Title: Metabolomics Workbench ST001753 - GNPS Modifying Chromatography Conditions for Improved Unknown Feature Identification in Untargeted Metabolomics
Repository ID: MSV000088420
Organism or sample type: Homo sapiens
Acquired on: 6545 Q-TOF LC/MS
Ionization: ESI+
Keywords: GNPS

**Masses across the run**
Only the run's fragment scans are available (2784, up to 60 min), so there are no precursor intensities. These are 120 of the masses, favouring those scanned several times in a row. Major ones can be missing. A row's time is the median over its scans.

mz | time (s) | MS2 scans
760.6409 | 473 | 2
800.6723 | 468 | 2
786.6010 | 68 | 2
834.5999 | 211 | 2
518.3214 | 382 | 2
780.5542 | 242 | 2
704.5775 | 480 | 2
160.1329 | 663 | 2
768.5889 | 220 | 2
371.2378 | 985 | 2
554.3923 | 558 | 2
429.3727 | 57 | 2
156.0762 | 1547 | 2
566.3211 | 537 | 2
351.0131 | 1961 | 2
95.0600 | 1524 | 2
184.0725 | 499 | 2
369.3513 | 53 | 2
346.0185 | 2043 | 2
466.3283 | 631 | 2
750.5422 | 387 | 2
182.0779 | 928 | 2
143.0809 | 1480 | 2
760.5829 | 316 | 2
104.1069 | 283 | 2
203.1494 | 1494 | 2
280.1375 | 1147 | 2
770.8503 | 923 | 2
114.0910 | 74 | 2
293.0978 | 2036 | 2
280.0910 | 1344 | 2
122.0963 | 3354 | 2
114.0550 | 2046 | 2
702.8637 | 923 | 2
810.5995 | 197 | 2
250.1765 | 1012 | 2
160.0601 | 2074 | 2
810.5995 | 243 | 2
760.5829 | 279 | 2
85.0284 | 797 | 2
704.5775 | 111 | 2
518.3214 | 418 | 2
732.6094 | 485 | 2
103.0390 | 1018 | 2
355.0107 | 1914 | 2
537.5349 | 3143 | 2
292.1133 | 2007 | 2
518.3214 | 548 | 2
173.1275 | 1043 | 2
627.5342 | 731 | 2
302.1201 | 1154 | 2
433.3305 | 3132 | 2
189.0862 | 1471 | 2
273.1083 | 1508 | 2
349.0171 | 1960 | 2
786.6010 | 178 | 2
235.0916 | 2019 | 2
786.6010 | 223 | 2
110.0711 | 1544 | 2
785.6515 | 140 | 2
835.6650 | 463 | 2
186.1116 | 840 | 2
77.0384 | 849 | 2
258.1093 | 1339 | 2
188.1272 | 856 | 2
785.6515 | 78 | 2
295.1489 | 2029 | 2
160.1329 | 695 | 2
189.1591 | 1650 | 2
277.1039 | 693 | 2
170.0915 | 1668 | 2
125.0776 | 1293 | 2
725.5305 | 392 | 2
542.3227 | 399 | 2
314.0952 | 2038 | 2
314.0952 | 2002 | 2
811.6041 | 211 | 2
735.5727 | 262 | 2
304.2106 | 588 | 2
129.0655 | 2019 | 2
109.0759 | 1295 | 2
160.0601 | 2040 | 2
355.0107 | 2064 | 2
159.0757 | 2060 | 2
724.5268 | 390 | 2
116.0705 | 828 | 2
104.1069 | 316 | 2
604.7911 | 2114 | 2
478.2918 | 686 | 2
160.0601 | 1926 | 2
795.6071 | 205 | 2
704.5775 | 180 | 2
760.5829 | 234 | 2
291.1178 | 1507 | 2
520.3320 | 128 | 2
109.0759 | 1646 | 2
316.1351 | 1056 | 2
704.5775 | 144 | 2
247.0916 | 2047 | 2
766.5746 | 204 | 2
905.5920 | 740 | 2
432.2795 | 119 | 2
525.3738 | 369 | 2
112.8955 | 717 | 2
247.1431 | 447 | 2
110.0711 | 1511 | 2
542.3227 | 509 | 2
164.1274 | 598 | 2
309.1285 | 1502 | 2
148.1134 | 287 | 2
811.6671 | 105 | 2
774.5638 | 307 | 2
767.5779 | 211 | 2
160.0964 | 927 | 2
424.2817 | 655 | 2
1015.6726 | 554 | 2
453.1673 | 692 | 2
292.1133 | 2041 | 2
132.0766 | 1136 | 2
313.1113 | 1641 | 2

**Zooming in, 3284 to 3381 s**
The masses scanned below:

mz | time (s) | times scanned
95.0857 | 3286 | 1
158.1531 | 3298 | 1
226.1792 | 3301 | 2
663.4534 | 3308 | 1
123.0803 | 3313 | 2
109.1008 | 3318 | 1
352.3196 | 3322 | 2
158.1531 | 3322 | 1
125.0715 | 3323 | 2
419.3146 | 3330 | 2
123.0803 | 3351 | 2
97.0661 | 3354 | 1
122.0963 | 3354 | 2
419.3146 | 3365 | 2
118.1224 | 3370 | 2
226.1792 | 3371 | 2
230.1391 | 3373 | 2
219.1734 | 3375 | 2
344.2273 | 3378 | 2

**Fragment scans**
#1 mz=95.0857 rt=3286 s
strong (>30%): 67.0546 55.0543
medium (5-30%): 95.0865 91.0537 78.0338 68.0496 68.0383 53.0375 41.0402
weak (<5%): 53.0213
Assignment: Ion formula probably C7H11+. A better scan would help confirm this.
Peak formulas, by exact mass: 53.0375 C4H5+ (loss of C3H6); 55.0543 C4H7+ (loss of C3H4); 67.0546 C5H7+ (loss of C2H4)

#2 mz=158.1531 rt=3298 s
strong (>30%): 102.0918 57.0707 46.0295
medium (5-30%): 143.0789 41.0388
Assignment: Likely formula C9H19NO ([M+H]+, ion C9H20NO+). Class: Carboxylic acids and derivatives.
Peak formulas, by exact mass: 41.0388 C3H5+; 46.0295 CH4NO+; 57.0707 C4H9+; 102.0918 C5H12NO+ (loss of C4H8)

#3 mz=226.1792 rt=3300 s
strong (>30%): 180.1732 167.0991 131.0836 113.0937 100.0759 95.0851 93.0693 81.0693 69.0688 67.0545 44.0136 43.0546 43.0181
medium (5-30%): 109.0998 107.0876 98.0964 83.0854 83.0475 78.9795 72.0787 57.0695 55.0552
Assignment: Likely formula C13H23NO2 ([M+H]+, ion C13H24NO2+).
Structure candidates for C13H23NO2 [M+H]+, most likely first: O=C1CCCCCCCCCCCNC1=O (in silico) 0.06; azacyclotetradecane-2,14-dione, O=C1CCCCCCCCCCCC(=O)N1 0.05; azacyclotetradecane-2,7-dione, O=C1CCCCCCCNC(=O)CCCC1 0.04; something else 0.85
Peak formulas, by exact mass: 43.0181 C2H3O+; 43.0546 C3H7+; 44.0136 CH2NO+; 55.0552 C4H7+; 57.0695 C4H9+; 67.0545 C5H7+; 69.0688 C5H9+; 81.0693 C6H9+; 83.0854 C6H11+; 93.0693 C7H9+; 95.0851 C7H11+; 98.0964 C6H12N+; 100.0759 C5H10NO+; 180.1732 C12H22N+ (loss of CH2O2)

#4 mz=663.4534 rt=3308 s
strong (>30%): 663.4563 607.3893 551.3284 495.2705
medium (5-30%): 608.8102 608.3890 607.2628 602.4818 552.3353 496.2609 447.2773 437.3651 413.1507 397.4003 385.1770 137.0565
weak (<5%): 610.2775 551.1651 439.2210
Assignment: Likely formula C42H63O4P ([M+H]+, ion C42H64O4P+). Class: Organic phosphoric acids and derivatives.
Structure candidates for C42H63O4P [M+H]+, most likely first: Tris(2,4-di-tert-butylphenyl)phosphate, CC(C)(C)c1ccc(OP(=O)(Oc2ccc(C(C)(C)C)cc2C(C)(C)C)Oc2ccc(C(C)(C)C)cc2C(C)(C)C)c(C(C)(C)C)c1 0.45; something else 0.55
Peak formulas, by exact mass: 551.3284 C34H48O4P+; 552.3353 C34H49O4P+•; 607.3893 C38H56O4P+ (loss of C4H8); 663.4563 precursor

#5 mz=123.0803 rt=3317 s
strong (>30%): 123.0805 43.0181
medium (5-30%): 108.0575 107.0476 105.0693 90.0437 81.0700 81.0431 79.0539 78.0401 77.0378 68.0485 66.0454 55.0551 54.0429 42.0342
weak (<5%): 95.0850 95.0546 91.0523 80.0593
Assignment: The ion is C8H11O+.
Peak formulas, by exact mass: 43.0181 C2H3O+ (loss of C6H8); 55.0551 C4H7+ (loss of C4H4O); 77.0378 C6H5+ (loss of C2H6O); 79.0539 C6H7+ (loss of C2H4O); 81.0700 C6H9+ (loss of C2H2O); 95.0850 C7H11+ (loss of CO); 105.0693 C8H9+ (loss of H2O); 108.0575 C7H8O+•; 123.0805 precursor

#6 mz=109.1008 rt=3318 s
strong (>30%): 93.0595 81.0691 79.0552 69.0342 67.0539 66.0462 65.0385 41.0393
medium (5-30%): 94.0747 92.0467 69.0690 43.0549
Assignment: The ion is C8H13+.
Peak formulas, by exact mass: 41.0393 C3H5+ (loss of C5H8); 43.0549 C3H7+ (loss of C5H6); 65.0385 C5H5+ (loss of C3H8); 67.0539 C5H7+ (loss of C3H6); 69.0690 C5H9+ (loss of C3H4); 81.0691 C6H9+ (loss of C2H4)

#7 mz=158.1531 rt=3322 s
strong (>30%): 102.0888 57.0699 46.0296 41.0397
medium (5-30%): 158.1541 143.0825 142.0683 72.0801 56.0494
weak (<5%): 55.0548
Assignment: Likely formula C9H19NO ([M+H]+, ion C9H20NO+). Class: Carboxylic acids and derivatives.
Peak formulas, by exact mass: 46.0296 CH4NO+; 55.0548 C4H7+; 56.0494 C3H6N+; 57.0699 C4H9+; 72.0801 C4H10N+ (loss of C5H10O); 158.1541 precursor

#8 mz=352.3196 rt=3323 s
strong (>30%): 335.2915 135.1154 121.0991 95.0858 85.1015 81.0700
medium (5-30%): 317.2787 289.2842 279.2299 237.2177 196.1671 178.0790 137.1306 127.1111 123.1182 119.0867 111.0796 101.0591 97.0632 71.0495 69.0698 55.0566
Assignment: Ion formula probably C22H42NO2+.
Peak formulas, by exact mass: 69.0698 C5H9+; 71.0495 C4H7O+; 81.0700 C6H9+; 85.1015 C6H13+; 95.0858 C7H11+; 101.0591 C5H9O2+; 111.0796 C7H11O+; 127.1111 C8H15O+; 279.2299 C18H31O2+ (loss of C4H11N); 335.2915 C22H39O2+ (loss of NH3)

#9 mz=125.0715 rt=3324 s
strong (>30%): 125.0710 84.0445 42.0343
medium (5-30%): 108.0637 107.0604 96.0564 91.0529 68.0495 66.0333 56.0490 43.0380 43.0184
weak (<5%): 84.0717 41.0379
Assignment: Ion formula probably C6H9N2O+. A better scan would help confirm this.
Peak formulas, by exact mass: 41.0379 C3H5+ (loss of C3H4N2O); 42.0343 C2H4N+ (loss of C4H5NO); 43.0184 C2H3O+ (loss of C4H6N2); 56.0490 C3H6N+ (loss of C3H3NO); 66.0333 C4H4N+ (loss of C2H5NO); 68.0495 C4H6N+ (loss of C2H3NO); 84.0445 C4H6NO+ (loss of C2H3N); 107.0604 C6H7N2+ (loss of H2O); 125.0710 precursor

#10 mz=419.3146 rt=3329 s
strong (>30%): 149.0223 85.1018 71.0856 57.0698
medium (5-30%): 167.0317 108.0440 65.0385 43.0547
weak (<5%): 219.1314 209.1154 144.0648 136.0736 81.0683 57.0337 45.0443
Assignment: Likely formula C26H42O4 ([M+H]+, ion C26H43O4+). Class: Benzene and substituted derivatives.
Peak formulas, by exact mass: 43.0547 C3H7+; 57.0698 C4H9+; 65.0385 C5H5+; 71.0856 C5H11+; 85.1018 C6H13+; 149.0223 C8H5O3+

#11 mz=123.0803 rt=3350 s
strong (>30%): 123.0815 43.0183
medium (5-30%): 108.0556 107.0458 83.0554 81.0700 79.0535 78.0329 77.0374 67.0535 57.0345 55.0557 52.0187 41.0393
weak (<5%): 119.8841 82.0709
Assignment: The ion is C8H11O+. May be an in-source fragment.
Peak formulas, by exact mass: 41.0393 C3H5+ (loss of C5H6O); 43.0183 C2H3O+ (loss of C6H8); 67.0535 C5H7+ (loss of C3H4O); 77.0374 C6H5+ (loss of C2H6O); 79.0535 C6H7+ (loss of C2H4O); 81.0700 C6H9+ (loss of C2H2O); 123.0815 precursor

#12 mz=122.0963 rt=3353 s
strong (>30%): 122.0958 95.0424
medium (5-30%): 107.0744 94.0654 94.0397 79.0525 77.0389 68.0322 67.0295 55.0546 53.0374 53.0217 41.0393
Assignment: The ion is C8H12N+.

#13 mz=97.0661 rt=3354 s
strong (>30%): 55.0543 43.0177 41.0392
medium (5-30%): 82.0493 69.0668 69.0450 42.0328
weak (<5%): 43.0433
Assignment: Small ions: 55.0543 C4H7+, 43.0177 C2H3O+, 41.0392 C3H5+. No formula scored well. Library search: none.

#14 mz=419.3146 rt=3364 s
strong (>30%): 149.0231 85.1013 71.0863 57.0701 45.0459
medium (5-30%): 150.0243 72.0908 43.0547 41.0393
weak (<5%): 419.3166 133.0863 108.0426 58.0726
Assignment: Likely formula C26H42O4 ([M+H]+, ion C26H43O4+). Class: Benzene and substituted derivatives.
Peak formulas, by exact mass: 41.0393 C3H5+; 43.0547 C3H7+; 57.0701 C4H9+; 71.0863 C5H11+; 85.1013 C6H13+; 149.0231 C8H5O3+; 419.3166 precursor

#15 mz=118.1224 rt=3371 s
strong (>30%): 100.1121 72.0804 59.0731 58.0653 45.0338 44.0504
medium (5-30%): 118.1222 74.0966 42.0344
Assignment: N,N-Diethylethanolamine, C6H15NO, [M+H]+, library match (level 2). SMILES CCN(CC)CCO. (Organonitrogen compounds).
Peak formulas, by exact mass: 44.0504 C2H6N+ (loss of C4H10O); 45.0338 C2H5O+ (loss of C4H11N); 58.0653 C3H8N+ (loss of C3H8O); 72.0804 C4H10N+ (loss of C2H6O); 74.0966 C4H12N+ (loss of C2H4O); 100.1121 C6H14N+ (loss of H2O); 118.1222 precursor

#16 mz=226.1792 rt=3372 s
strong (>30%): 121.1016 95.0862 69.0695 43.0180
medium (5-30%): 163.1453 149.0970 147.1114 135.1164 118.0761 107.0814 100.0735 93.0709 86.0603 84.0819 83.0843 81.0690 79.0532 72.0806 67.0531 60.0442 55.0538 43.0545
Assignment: Ion formula probably C13H24NO2+.
Peak formulas, by exact mass: 43.0180 C2H3O+; 43.0545 C3H7+; 55.0538 C4H7+; 60.0442 C2H6NO+; 67.0531 C5H7+; 69.0695 C5H9+; 72.0806 C4H10N+; 79.0532 C6H7+; 81.0690 C6H9+; 83.0843 C6H11+; 86.0603 C4H8NO+; 95.0862 C7H11+; 121.1016 C9H13+; 135.1164 C10H15+ (loss of C3H9NO2)

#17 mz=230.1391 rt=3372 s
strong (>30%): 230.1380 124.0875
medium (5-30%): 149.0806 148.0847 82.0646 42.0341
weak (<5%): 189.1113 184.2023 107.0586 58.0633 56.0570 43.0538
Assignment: The ion is C12H16N5+. Class: Diazines.
Peak formulas, by exact mass: 42.0341 C2H4N+; 43.0538 C3H7+; 82.0646 C5H8N+; 124.0875 C6H10N3+; 230.1380 precursor

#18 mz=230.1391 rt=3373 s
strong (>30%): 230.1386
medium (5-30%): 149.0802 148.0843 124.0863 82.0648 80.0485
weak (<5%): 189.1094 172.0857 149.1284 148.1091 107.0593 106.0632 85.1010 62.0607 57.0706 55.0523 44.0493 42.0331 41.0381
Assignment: The ion is C12H16N5+. Class: Diazines.
Peak formulas, by exact mass: 41.0381 C3H5+; 42.0331 C2H4N+; 44.0493 C2H6N+; 57.0706 C4H9+; 80.0485 C5H6N+; 82.0648 C5H8N+; 85.1010 C6H13+; 107.0593 C6H7N2+; 124.0863 C6H10N3+; 172.0857 C10H10N3+ (loss of C2H6N2); 230.1386 precursor

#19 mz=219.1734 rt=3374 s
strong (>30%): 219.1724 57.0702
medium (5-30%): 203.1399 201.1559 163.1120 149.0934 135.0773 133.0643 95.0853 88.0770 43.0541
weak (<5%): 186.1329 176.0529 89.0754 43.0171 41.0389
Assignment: Likely formula C15H22O ([M+H]+, ion C15H23O+).
Structure candidates for C15H22O [M+H]+, most likely first: 3,5-Di-tert-butylbenzaldehyde, CC(C)(C)c1cc(C=O)cc(C(C)(C)C)c1 0.13; something else 0.87
Peak formulas, by exact mass: 43.0541 C3H7+; 57.0702 C4H9+; 95.0853 C7H11+; 133.0643 C9H9O+ (loss of C6H14); 163.1120 C11H15O+ (loss of C4H8); 219.1724 precursor

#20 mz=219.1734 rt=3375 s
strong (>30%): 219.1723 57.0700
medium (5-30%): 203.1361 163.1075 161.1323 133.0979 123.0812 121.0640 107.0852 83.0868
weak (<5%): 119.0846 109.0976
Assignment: The ion is C15H23O+.
Structure candidates for C15H22O [M+H]+, most likely first: C=C1C=C(C(C)(C)C)C(=O)C(C(C)(C)C)=C1 0.08; 3,5-Di-tert-butylbenzaldehyde, CC(C)(C)c1cc(C=O)cc(C(C)(C)C)c1 0.05; something else 0.87
Peak formulas, by exact mass: 57.0700 C4H9+; 107.0852 C8H11+; 119.0846 C9H11+; 121.0640 C8H9O+ (loss of C7H14); 123.0812 C8H11O+ (loss of C7H12); 161.1323 C12H17+ (loss of C3H6O); 219.1723 precursor

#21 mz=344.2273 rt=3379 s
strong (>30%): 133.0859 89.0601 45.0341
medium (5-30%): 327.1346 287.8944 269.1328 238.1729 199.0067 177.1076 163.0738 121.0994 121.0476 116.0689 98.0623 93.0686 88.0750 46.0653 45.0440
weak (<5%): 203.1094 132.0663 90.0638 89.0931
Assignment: Likely heptaethylene glycol, OCCOCCOCCOCCOCCOCCOCCO (C14H30O8, [M+NH4]+). Class: Organooxygen compounds. A better scan would help confirm this.
Structure candidates for C14H30O8 [M+NH4]+, most likely first: heptaethylene glycol, OCCOCCOCCOCCOCCOCCOCCO 0.84; something else 0.16
Peak formulas, by exact mass: 45.0341 C2H5O+; 89.0601 C4H9O2+; 93.0686 C7H9+; 133.0859 C6H13O3+

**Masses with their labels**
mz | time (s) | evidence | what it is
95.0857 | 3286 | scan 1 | tentatively C7H11+
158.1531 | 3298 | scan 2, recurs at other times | probably C9H19NO [M+H]+ (perhaps background, or a peak's tail)
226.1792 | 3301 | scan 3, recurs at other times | probably C13H23NO2 [M+H]+ (perhaps background, or a peak's tail)
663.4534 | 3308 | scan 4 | probably C42H63O4P [M+H]+
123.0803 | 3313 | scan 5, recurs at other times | C8H11O+ (perhaps background, or a peak's tail)
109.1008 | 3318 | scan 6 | C8H13+
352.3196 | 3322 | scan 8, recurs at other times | tentatively C22H42NO2+ (perhaps background, or a peak's tail)
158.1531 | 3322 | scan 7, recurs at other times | probably C9H19NO [M+H]+ (perhaps background, or a peak's tail)
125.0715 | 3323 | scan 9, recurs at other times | tentatively C6H9N2O+ (perhaps background, or a peak's tail)
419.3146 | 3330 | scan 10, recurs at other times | probably C26H42O4 [M+H]+ (perhaps background, or a peak's tail)
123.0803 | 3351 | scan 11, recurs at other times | C8H11O+ (perhaps background, or a peak's tail)
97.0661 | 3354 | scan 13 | unknown
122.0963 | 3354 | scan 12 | probably C8H12N+
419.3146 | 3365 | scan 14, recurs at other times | probably C26H42O4 [M+H]+ (perhaps background, or a peak's tail)
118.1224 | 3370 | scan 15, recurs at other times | putatively N,N-Diethylethanolamine, C6H15NO [M+H]+, usually a lab contaminant (perhaps background, or a peak's tail)
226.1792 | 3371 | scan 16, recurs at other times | tentatively C13H24NO2+ (perhaps background, or a peak's tail)
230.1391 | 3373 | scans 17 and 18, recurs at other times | C12H16N5+ (perhaps background, or a peak's tail)
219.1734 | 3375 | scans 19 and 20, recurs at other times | probably C15H22O [M+H]+ (perhaps background, or a peak's tail)
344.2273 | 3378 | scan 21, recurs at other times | likely heptaethylene glycol, C14H30O8 [M+NH4]+, usually a lab contaminant (perhaps background, or a peak's tail)